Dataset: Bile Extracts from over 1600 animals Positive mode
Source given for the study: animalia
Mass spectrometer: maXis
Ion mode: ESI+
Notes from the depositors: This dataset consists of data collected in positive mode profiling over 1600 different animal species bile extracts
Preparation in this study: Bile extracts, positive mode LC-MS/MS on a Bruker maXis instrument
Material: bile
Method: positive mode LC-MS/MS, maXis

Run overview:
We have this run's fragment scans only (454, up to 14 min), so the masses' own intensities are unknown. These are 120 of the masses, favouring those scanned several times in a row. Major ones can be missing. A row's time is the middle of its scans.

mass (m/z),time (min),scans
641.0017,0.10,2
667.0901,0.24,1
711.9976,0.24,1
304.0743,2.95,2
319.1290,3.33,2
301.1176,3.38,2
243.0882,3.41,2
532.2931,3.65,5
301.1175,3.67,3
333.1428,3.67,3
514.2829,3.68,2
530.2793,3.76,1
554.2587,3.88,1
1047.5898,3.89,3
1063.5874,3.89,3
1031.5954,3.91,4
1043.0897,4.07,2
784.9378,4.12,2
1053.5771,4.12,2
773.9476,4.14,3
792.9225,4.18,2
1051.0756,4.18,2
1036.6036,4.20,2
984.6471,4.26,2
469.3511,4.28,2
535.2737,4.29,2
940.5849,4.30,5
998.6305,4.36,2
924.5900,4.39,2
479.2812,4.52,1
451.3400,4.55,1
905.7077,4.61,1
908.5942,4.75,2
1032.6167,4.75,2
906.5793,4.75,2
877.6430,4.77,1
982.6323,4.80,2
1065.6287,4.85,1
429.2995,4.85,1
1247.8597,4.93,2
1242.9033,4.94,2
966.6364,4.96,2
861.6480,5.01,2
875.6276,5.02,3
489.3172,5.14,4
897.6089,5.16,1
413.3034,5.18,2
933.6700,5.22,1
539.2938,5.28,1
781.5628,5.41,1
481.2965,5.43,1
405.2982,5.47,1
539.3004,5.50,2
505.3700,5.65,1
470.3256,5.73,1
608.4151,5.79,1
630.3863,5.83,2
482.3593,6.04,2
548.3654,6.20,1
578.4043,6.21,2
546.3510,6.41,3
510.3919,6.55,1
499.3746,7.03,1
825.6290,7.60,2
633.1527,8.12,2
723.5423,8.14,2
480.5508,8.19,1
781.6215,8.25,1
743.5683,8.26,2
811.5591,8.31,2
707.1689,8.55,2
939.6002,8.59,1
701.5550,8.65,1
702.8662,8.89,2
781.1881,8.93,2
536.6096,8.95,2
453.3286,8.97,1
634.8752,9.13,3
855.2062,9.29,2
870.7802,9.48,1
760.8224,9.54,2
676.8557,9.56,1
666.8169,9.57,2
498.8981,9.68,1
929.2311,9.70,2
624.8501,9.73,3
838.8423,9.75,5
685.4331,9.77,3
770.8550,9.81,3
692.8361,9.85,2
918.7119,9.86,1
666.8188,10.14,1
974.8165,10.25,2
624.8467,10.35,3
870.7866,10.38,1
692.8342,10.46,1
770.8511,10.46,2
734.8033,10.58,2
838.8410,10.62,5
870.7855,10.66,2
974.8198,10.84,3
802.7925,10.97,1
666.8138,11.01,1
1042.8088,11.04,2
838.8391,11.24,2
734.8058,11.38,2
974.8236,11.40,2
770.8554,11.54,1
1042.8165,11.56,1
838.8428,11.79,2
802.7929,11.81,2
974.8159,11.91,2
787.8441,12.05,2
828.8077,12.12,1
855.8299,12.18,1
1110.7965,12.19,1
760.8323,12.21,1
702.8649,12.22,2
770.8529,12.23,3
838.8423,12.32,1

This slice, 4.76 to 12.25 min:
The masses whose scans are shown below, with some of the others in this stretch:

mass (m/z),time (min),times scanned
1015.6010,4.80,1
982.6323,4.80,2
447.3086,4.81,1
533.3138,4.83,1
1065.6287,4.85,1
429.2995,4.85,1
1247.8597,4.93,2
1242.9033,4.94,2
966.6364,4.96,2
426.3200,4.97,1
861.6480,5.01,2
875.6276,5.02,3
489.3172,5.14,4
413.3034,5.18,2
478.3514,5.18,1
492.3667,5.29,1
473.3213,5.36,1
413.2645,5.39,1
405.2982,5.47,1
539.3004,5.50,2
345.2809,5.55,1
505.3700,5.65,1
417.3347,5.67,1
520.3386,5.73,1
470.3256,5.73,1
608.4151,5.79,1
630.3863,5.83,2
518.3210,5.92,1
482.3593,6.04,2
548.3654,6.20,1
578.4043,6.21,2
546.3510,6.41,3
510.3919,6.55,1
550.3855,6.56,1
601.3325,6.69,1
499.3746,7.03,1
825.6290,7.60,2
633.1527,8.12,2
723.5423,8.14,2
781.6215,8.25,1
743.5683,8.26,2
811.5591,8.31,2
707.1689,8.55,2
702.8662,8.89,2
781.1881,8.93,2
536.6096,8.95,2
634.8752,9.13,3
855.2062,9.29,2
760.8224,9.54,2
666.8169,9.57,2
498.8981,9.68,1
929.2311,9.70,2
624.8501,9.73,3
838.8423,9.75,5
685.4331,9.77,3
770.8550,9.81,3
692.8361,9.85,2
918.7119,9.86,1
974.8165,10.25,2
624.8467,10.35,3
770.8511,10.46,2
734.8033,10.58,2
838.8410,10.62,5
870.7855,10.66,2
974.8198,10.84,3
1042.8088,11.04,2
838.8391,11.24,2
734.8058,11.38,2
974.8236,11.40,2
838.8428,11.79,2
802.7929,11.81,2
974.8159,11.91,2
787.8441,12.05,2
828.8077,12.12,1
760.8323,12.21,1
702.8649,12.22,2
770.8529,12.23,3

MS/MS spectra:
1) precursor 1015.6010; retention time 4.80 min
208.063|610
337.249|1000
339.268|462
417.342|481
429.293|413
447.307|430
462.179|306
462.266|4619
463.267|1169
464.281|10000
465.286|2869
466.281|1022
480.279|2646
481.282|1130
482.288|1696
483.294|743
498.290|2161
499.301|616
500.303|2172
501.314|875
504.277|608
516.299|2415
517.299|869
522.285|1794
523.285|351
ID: Tentative composition C54H88NaO16+. This ion alone may not settle the call.
Fragment ions: 337.249 C22H34NaO+ | 429.293 C25H42NaO4+

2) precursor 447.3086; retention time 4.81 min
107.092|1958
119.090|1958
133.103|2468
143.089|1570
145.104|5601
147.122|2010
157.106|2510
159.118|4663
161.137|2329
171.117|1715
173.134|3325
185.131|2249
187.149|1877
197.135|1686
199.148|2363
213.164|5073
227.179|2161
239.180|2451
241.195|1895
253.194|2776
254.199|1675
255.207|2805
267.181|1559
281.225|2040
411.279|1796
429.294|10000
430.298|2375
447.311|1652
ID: Tentative composition C27H43O5+.

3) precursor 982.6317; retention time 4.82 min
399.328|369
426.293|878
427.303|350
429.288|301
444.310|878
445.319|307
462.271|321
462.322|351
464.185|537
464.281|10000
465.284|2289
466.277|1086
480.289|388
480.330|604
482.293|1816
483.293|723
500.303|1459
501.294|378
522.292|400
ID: Tentative composition C54H90N2NaO12+. The selected precursor is its M+1 isotope peak.

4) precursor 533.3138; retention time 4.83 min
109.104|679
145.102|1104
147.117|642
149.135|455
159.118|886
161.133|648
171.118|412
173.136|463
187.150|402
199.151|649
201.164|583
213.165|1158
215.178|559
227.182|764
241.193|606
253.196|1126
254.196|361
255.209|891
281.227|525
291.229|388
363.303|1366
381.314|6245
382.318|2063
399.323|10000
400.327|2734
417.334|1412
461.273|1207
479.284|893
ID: The ion is C27H49O8S+. Some main peaks are unassigned, so the spectrum may be mixed.

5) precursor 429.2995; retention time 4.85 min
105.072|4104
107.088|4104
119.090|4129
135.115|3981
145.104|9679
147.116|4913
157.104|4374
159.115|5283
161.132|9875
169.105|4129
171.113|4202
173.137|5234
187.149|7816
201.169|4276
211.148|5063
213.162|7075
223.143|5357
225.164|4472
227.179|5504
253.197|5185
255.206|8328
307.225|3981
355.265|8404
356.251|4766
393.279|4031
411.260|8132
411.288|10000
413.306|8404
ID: The ion is C27H41O4+.

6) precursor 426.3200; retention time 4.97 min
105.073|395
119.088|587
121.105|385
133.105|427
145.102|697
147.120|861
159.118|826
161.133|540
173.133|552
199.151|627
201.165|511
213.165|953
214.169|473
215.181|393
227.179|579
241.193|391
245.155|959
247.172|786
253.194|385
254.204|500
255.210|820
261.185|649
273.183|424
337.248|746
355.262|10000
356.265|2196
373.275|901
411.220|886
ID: C24H44NO5+; most likely C24H40O5 as [M+NH4]+. No structure assigned. Class: Steroids and steroid derivatives. This scan alone may not settle the call.
Fragment ions: 145.102 C11H13+ | 159.118 C12H15+ | 161.133 C12H17+ | 173.133 C13H17+ | 201.165 C15H21+ | 213.165 C16H21+ | 227.179 C17H23+ | 355.262 C24H35O2+ | 373.275 C24H37O3+ (2 H2O + NH3 lost)
Structure candidates for C24H40O5 [M+NH4]+, most likely first: Muricholic acid, CC(CCC(=O)O)C1CCC2C3C(O)C(O)C4CC(O)CCC4(C)C3CCC12C, p=0.25 | cholic acid, CC(CCC(=O)O)C1CCC2C3C(O)CC4CC(O)CCC4(C)C3CC(O)C12C, p=0.08 | CC(CCC(=O)O)C1CC(O)C2C3CCC4CC(O)CCC4(C)C3C(O)CC12C, p=0.03 | CC(CCC(=O)O)C1CCC2C3C(O)CC4CCC(O)CC4(C)C3CC(O)C12C, p=0.03 | none of these, p=0.61

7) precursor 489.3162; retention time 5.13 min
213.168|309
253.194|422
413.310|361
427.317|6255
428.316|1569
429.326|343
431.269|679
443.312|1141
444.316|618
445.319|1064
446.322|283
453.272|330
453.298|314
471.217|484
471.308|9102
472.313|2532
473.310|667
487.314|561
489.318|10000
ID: C27H46NaO6+; most likely C27H46O6 as [M+Na]+. No structure assigned. Class: Steroids and steroid derivatives.
Fragment ions: 427.317 C26H44NaO3+ (CH2O3 lost) | 443.312 C26H44NaO4+ (CH2O2 lost) | 471.308 C27H44NaO5+ (H2O lost)
Structure candidates for C27H46O6 [M+Na]+, most likely first: CC(CCC(O)C(C)C(=O)O)C1CCC2C3C(O)CC4CC(O)CCC4(C)C3CC(O)C12C, p=0.07 | CC(CCCC(C)(O)C(=O)O)C1CCC2C3C(O)CC4CC(O)CCC4(C)C3CC(O)C12C, p=0.05 | none of these, p=0.88

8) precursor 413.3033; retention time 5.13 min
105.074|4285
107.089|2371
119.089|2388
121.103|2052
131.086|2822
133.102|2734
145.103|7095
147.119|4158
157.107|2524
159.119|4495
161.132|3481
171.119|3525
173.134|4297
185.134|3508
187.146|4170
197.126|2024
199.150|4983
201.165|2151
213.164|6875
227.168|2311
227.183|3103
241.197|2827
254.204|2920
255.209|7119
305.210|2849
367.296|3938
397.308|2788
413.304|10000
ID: C27H41O3+; most likely C27H44O5 as [M+H-2H2O]+. No structure assigned. Class: Steroids and steroid derivatives.
Fragment ions: 121.103 C9H13+ | 131.086 C10H11+ | 133.102 C10H13+ | 161.132 C12H17+ | 173.134 C13H17+ | 185.134 C14H17+ | 199.150 C15H19+ | 201.165 C15H21+ | 213.164 C16H21+ | 241.197 C18H25+ | 255.209 C19H27+ | 305.210 C19H29O3+ | 413.304 C27H41O3+ (precursor)

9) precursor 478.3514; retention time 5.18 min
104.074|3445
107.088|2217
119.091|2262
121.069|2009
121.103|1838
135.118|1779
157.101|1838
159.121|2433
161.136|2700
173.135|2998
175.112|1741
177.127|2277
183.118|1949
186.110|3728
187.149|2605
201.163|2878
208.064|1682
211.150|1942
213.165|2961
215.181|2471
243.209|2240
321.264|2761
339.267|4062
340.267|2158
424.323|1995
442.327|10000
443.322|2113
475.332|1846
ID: The ion is C28H48NO5+.

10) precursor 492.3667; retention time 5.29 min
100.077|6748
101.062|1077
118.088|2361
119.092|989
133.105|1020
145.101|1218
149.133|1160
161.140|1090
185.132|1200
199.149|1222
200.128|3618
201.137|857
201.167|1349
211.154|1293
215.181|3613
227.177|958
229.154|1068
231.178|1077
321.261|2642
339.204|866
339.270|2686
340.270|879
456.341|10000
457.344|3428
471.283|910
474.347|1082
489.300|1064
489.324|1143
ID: Tentative composition C29H50NO5+. This ion alone may not settle the call.

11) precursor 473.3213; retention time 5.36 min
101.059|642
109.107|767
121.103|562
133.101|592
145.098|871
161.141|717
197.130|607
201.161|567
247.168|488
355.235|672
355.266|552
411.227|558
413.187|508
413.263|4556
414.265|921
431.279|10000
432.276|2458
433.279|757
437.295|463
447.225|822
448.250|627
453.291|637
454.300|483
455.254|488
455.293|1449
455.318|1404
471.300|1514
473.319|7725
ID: Tentative composition C27H46NaO5+. This scan alone may not settle the call.
Fragment ions: 101.059 C5H9O2+ | 133.101 C10H13+ | 355.266 C24H35O2+ | 413.263 C24H38NaO4+ (C3H8O lost) | 431.279 C24H40NaO5+ (C3H6 lost) | 455.318 C27H44NaO4+ (H2O lost) | 473.319 C27H46NaO5+ (precursor)

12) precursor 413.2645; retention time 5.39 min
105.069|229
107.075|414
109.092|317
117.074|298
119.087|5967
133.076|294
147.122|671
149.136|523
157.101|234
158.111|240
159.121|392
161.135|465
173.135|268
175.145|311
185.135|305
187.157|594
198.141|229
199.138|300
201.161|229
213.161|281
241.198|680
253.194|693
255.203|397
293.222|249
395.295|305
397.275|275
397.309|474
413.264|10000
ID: C24H38NaO4+; most likely C24H38O4 as [M+Na]+. No structure assigned. This scan alone may not settle the call.
Fragment ions: 119.087 C9H11+ | 173.135 C13H17+ | 241.198 C18H25+ | 413.264 C24H38NaO4+ (precursor)
Structure candidates for C24H38O4 [M+Na]+, most likely first: CC(CCC(=O)O)C1CCC2C3CC(=O)C4CC(O)CCC4(C)C3CCC12C, p=0.18 | 7alpha-hydroxy-3-oxo-5beta-cholan-24-oate, CC(CCC(=O)O)C1CCC2C3C(O)CC4CC(=O)CCC4(C)C3CCC12C, p=0.10 | 12alpha-hydroxy-3-oxo-5beta-cholan-24-oate, CC(CCC(=O)O)C1CCC2C3CCC4CC(=O)CCC4(C)C3CC(O)C12C, p=0.10 | none of these, p=0.62

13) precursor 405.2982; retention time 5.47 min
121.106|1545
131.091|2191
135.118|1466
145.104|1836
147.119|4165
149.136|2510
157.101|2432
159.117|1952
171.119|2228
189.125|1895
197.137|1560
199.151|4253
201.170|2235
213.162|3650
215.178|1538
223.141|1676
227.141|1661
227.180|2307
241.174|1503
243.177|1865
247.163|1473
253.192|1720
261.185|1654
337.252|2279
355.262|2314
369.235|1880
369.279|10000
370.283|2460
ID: The ion is C25H41O4+. Some main peaks are unassigned, so the spectrum may be mixed.

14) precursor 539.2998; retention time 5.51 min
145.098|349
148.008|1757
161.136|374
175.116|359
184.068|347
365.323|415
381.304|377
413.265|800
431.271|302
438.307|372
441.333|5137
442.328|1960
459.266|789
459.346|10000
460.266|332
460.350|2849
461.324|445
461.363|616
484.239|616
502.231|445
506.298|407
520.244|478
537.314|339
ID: C27H48NaO7S+; most likely C27H48O7S as [M+Na]+. No structure assigned. Class: Steroids and steroid derivatives.
Fragment ions: 441.333 C27H46NaO3+ (H2O4S lost) | 459.346 C27H48NaO4+ (SO3 lost) | 461.324 C26H46NaO5+ (CH2O2S lost)

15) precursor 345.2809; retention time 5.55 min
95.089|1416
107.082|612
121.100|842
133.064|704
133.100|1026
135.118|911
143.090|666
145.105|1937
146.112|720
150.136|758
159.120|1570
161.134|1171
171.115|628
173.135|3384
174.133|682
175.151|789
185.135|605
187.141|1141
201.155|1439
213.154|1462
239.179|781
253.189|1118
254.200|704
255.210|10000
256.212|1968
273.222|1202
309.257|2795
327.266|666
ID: Tentative composition C23H37O2+. Some main peaks are unassigned, so the spectrum may be mixed.

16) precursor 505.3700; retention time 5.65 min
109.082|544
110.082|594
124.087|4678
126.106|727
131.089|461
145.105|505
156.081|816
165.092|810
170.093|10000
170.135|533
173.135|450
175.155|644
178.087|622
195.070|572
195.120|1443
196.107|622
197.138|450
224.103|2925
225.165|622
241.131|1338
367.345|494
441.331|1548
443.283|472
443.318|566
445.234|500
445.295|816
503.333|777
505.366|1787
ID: [M+H]+ of C28H48N4O4; a weak lead is CCCCCCCCC=CCCCCCCCC(=O)NCCC(=O)NC(Cc1cncn1C)C(=O)O or something close to it. Class: Carboxylic acids and derivatives. This scan alone may not settle the call.
Fragment ions: 124.087 C6H10N3+ | 156.081 C11H10N+ | 165.092 C10H13O2+ | 170.093 C7H12N3O2+ | 175.155 C7H19N4O+ | 178.087 C10H12NO2+ | 196.107 C9H14N3O2+ | 197.138 C9H17N4O+ | 224.103 C10H14N3O3+ | 225.165 C17H21+ | 241.131 C10H17N4O3+ | 367.345 C21H43N4O+

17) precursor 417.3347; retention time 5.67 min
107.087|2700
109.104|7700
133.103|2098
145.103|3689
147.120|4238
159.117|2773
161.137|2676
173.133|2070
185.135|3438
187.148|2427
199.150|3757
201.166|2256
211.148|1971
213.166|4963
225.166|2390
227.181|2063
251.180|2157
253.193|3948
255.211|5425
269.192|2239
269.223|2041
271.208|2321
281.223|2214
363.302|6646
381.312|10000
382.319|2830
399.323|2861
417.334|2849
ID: C27H45O3+; most likely C27H48O5 as [M+H-2H2O]+. No structure assigned.

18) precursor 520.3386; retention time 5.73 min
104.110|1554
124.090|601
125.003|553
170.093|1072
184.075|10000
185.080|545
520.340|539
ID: C26H51NO7P+; most likely C26H50NO7P as [M+H]+. No structure assigned. Class: Glycerophospholipids.
Fragment ions: 170.093 C5H17NO3P+ | 520.340 C26H51NO7P+ (precursor)

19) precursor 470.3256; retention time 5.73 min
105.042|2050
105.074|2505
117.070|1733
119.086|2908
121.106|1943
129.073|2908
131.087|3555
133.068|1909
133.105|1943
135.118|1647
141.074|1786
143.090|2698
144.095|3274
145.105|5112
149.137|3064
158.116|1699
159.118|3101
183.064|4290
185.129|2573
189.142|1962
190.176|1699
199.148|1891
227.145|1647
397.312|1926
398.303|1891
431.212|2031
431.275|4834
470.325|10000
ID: Tentative composition C27H45NNaO4+. This ion alone may not settle the call.

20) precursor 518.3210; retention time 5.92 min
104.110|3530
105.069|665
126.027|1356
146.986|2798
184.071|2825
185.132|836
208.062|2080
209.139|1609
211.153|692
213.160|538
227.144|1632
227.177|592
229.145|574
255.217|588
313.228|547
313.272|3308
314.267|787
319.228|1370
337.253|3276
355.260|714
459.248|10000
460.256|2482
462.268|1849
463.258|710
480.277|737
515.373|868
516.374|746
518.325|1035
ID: Likely the lipid LPC 16:0 (C24H50NO7P, [M+Na]+).
Fragment ions: 227.144 C16H19O+ | 229.145 C12H21O4+ | 313.272 C19H37O3+ | 314.267 C18H36NO3+ | 459.248 C21H41NaO7P+ (C3H9N lost) | 518.325 C24H50NNaO7P+ (precursor)

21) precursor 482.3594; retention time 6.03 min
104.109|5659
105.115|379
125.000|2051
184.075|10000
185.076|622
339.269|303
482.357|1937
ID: The ion is C24H53NO6P+.

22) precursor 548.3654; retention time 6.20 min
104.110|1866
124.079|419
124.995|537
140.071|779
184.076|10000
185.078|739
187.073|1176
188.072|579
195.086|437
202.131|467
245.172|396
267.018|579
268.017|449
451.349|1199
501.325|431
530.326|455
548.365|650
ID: Tentative composition C28H55NO7P+. Class: Glycerophospholipids.
Fragment ions: 140.071 C7H10NO2+ | 184.076 C12H10NO+ | 187.073 C5H16O5P+ | 188.072 C11H10NO2+

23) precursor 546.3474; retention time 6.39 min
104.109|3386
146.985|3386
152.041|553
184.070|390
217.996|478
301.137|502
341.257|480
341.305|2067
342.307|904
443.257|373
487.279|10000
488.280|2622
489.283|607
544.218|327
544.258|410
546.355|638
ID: Tentatively the lipid LPC 18:0 (C26H54NO7P, [M+Na]+).
Fragment ions: 146.985 C4H4O4P+ | 341.305 C21H41O3+ | 487.279 C23H45NaO7P+ (C3H9N lost) | 546.355 C26H54NNaO7P+ (precursor)

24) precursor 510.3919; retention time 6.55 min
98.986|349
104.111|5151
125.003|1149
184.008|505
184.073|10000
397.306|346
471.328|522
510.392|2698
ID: Likely the lipid LPC O-18:0 (C26H56NO6P, [M+H]+).
Fragment ions: 184.073 C5H15NO4P+ | 510.392 C26H57NO6P+ (precursor)

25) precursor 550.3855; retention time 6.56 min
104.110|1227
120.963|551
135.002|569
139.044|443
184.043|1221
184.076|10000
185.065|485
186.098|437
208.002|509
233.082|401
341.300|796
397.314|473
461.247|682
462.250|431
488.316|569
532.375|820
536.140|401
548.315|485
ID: Likely the lipid LPC 20:1 (C28H56NO7P, [M+H]+).
Fragment ions: 184.076 C12H10NO+ | 233.082 C13H13O4+ | 397.314 C27H41O2+ | 488.316 C25H47NO6P+ | 532.375 C28H55NO6P+ (H2O lost)

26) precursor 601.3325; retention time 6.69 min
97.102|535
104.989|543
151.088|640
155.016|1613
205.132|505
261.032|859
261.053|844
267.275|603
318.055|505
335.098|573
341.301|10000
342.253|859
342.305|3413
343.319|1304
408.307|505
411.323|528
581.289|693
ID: The ion is C27H54O12P+.

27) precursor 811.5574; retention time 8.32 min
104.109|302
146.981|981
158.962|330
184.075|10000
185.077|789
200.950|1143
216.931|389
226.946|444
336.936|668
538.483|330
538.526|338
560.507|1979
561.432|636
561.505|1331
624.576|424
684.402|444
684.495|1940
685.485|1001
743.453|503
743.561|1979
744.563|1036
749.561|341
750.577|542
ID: Tentative composition C42H81N2NaO9P+. This ion alone may not settle the call.

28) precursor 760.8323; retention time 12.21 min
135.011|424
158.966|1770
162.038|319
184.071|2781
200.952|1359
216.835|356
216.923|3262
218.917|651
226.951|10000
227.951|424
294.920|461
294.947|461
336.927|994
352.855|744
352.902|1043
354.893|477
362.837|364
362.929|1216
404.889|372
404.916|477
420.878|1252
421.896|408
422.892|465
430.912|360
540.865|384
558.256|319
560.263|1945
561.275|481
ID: Reads as salt cluster ion (C10H10O20ClNa12+).

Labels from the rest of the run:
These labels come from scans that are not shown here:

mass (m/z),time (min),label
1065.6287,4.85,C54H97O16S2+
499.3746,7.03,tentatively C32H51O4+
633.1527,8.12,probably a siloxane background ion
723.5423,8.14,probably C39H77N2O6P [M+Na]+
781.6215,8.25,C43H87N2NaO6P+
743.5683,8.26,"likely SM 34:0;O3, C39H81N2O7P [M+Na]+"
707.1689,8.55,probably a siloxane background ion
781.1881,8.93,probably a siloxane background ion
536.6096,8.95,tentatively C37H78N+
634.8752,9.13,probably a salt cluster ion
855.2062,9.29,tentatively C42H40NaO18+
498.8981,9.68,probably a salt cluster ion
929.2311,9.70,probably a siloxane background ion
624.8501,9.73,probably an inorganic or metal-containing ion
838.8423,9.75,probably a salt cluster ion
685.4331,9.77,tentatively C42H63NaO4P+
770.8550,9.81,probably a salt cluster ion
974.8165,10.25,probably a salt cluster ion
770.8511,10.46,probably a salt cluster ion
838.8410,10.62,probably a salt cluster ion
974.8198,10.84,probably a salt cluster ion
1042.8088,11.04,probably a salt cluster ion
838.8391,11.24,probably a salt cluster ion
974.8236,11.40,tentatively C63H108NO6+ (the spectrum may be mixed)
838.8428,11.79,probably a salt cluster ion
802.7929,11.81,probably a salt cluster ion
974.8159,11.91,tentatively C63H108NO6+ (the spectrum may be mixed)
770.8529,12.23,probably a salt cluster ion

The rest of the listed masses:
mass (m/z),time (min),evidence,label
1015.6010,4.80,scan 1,tentatively C54H88NaO16+
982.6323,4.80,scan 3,perhaps an isotope peak of C54H90N2NaO12+
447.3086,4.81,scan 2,tentatively C27H43O5+
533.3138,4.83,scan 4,probably C27H49O8S+ (the spectrum may be mixed)
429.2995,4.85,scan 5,probably C27H41O4+
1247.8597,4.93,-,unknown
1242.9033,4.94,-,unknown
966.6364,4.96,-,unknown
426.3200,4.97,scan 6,probably C24H40O5 [M+NH4]+
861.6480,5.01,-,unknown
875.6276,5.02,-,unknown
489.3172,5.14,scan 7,probably C27H46O6 [M+Na]+
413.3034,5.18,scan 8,probably C27H44O5 [M+H-2H2O]+
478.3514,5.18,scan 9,probably C28H48NO5+
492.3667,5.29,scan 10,tentatively C29H50NO5+
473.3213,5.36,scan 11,tentatively C27H46NaO5+
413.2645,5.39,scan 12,probably C24H38O4 [M+Na]+
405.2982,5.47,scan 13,probably C25H41O4+ (the spectrum may be mixed)
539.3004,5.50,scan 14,probably C27H48O7S [M+Na]+
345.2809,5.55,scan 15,tentatively C23H37O2+ (the spectrum may be mixed)
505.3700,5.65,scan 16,"tentatively CCCCCCCCC=CCCCCCCCC(=O)NCCC(=O)NC(Cc1cncn1C)C(=O)O or an isomer, C28H48N4O4 [M+H]+"
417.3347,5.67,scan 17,probably C27H48O5 [M+H-2H2O]+
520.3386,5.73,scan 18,probably C26H50NO7P [M+H]+
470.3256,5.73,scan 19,tentatively C27H45NNaO4+
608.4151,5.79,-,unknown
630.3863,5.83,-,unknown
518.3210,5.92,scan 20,"likely LPC 16:0, C24H50NO7P [M+Na]+"
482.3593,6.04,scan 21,probably C24H53NO6P+
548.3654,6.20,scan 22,tentatively C28H55NO7P+
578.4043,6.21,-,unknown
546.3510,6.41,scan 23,"tentatively LPC 18:0, C26H54NO7P [M+Na]+"
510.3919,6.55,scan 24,"likely LPC O-18:0, C26H56NO6P [M+H]+"
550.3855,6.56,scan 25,"likely LPC 20:1, C28H56NO7P [M+H]+"
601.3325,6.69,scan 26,probably C27H54O12P+
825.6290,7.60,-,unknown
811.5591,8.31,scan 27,tentatively C42H81N2NaO9P+
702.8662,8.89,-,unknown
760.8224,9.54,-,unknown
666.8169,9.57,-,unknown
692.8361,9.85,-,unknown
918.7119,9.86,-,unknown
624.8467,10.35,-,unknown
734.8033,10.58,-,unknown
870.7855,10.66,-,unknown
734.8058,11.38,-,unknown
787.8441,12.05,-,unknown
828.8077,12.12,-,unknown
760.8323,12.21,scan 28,probably a salt cluster ion
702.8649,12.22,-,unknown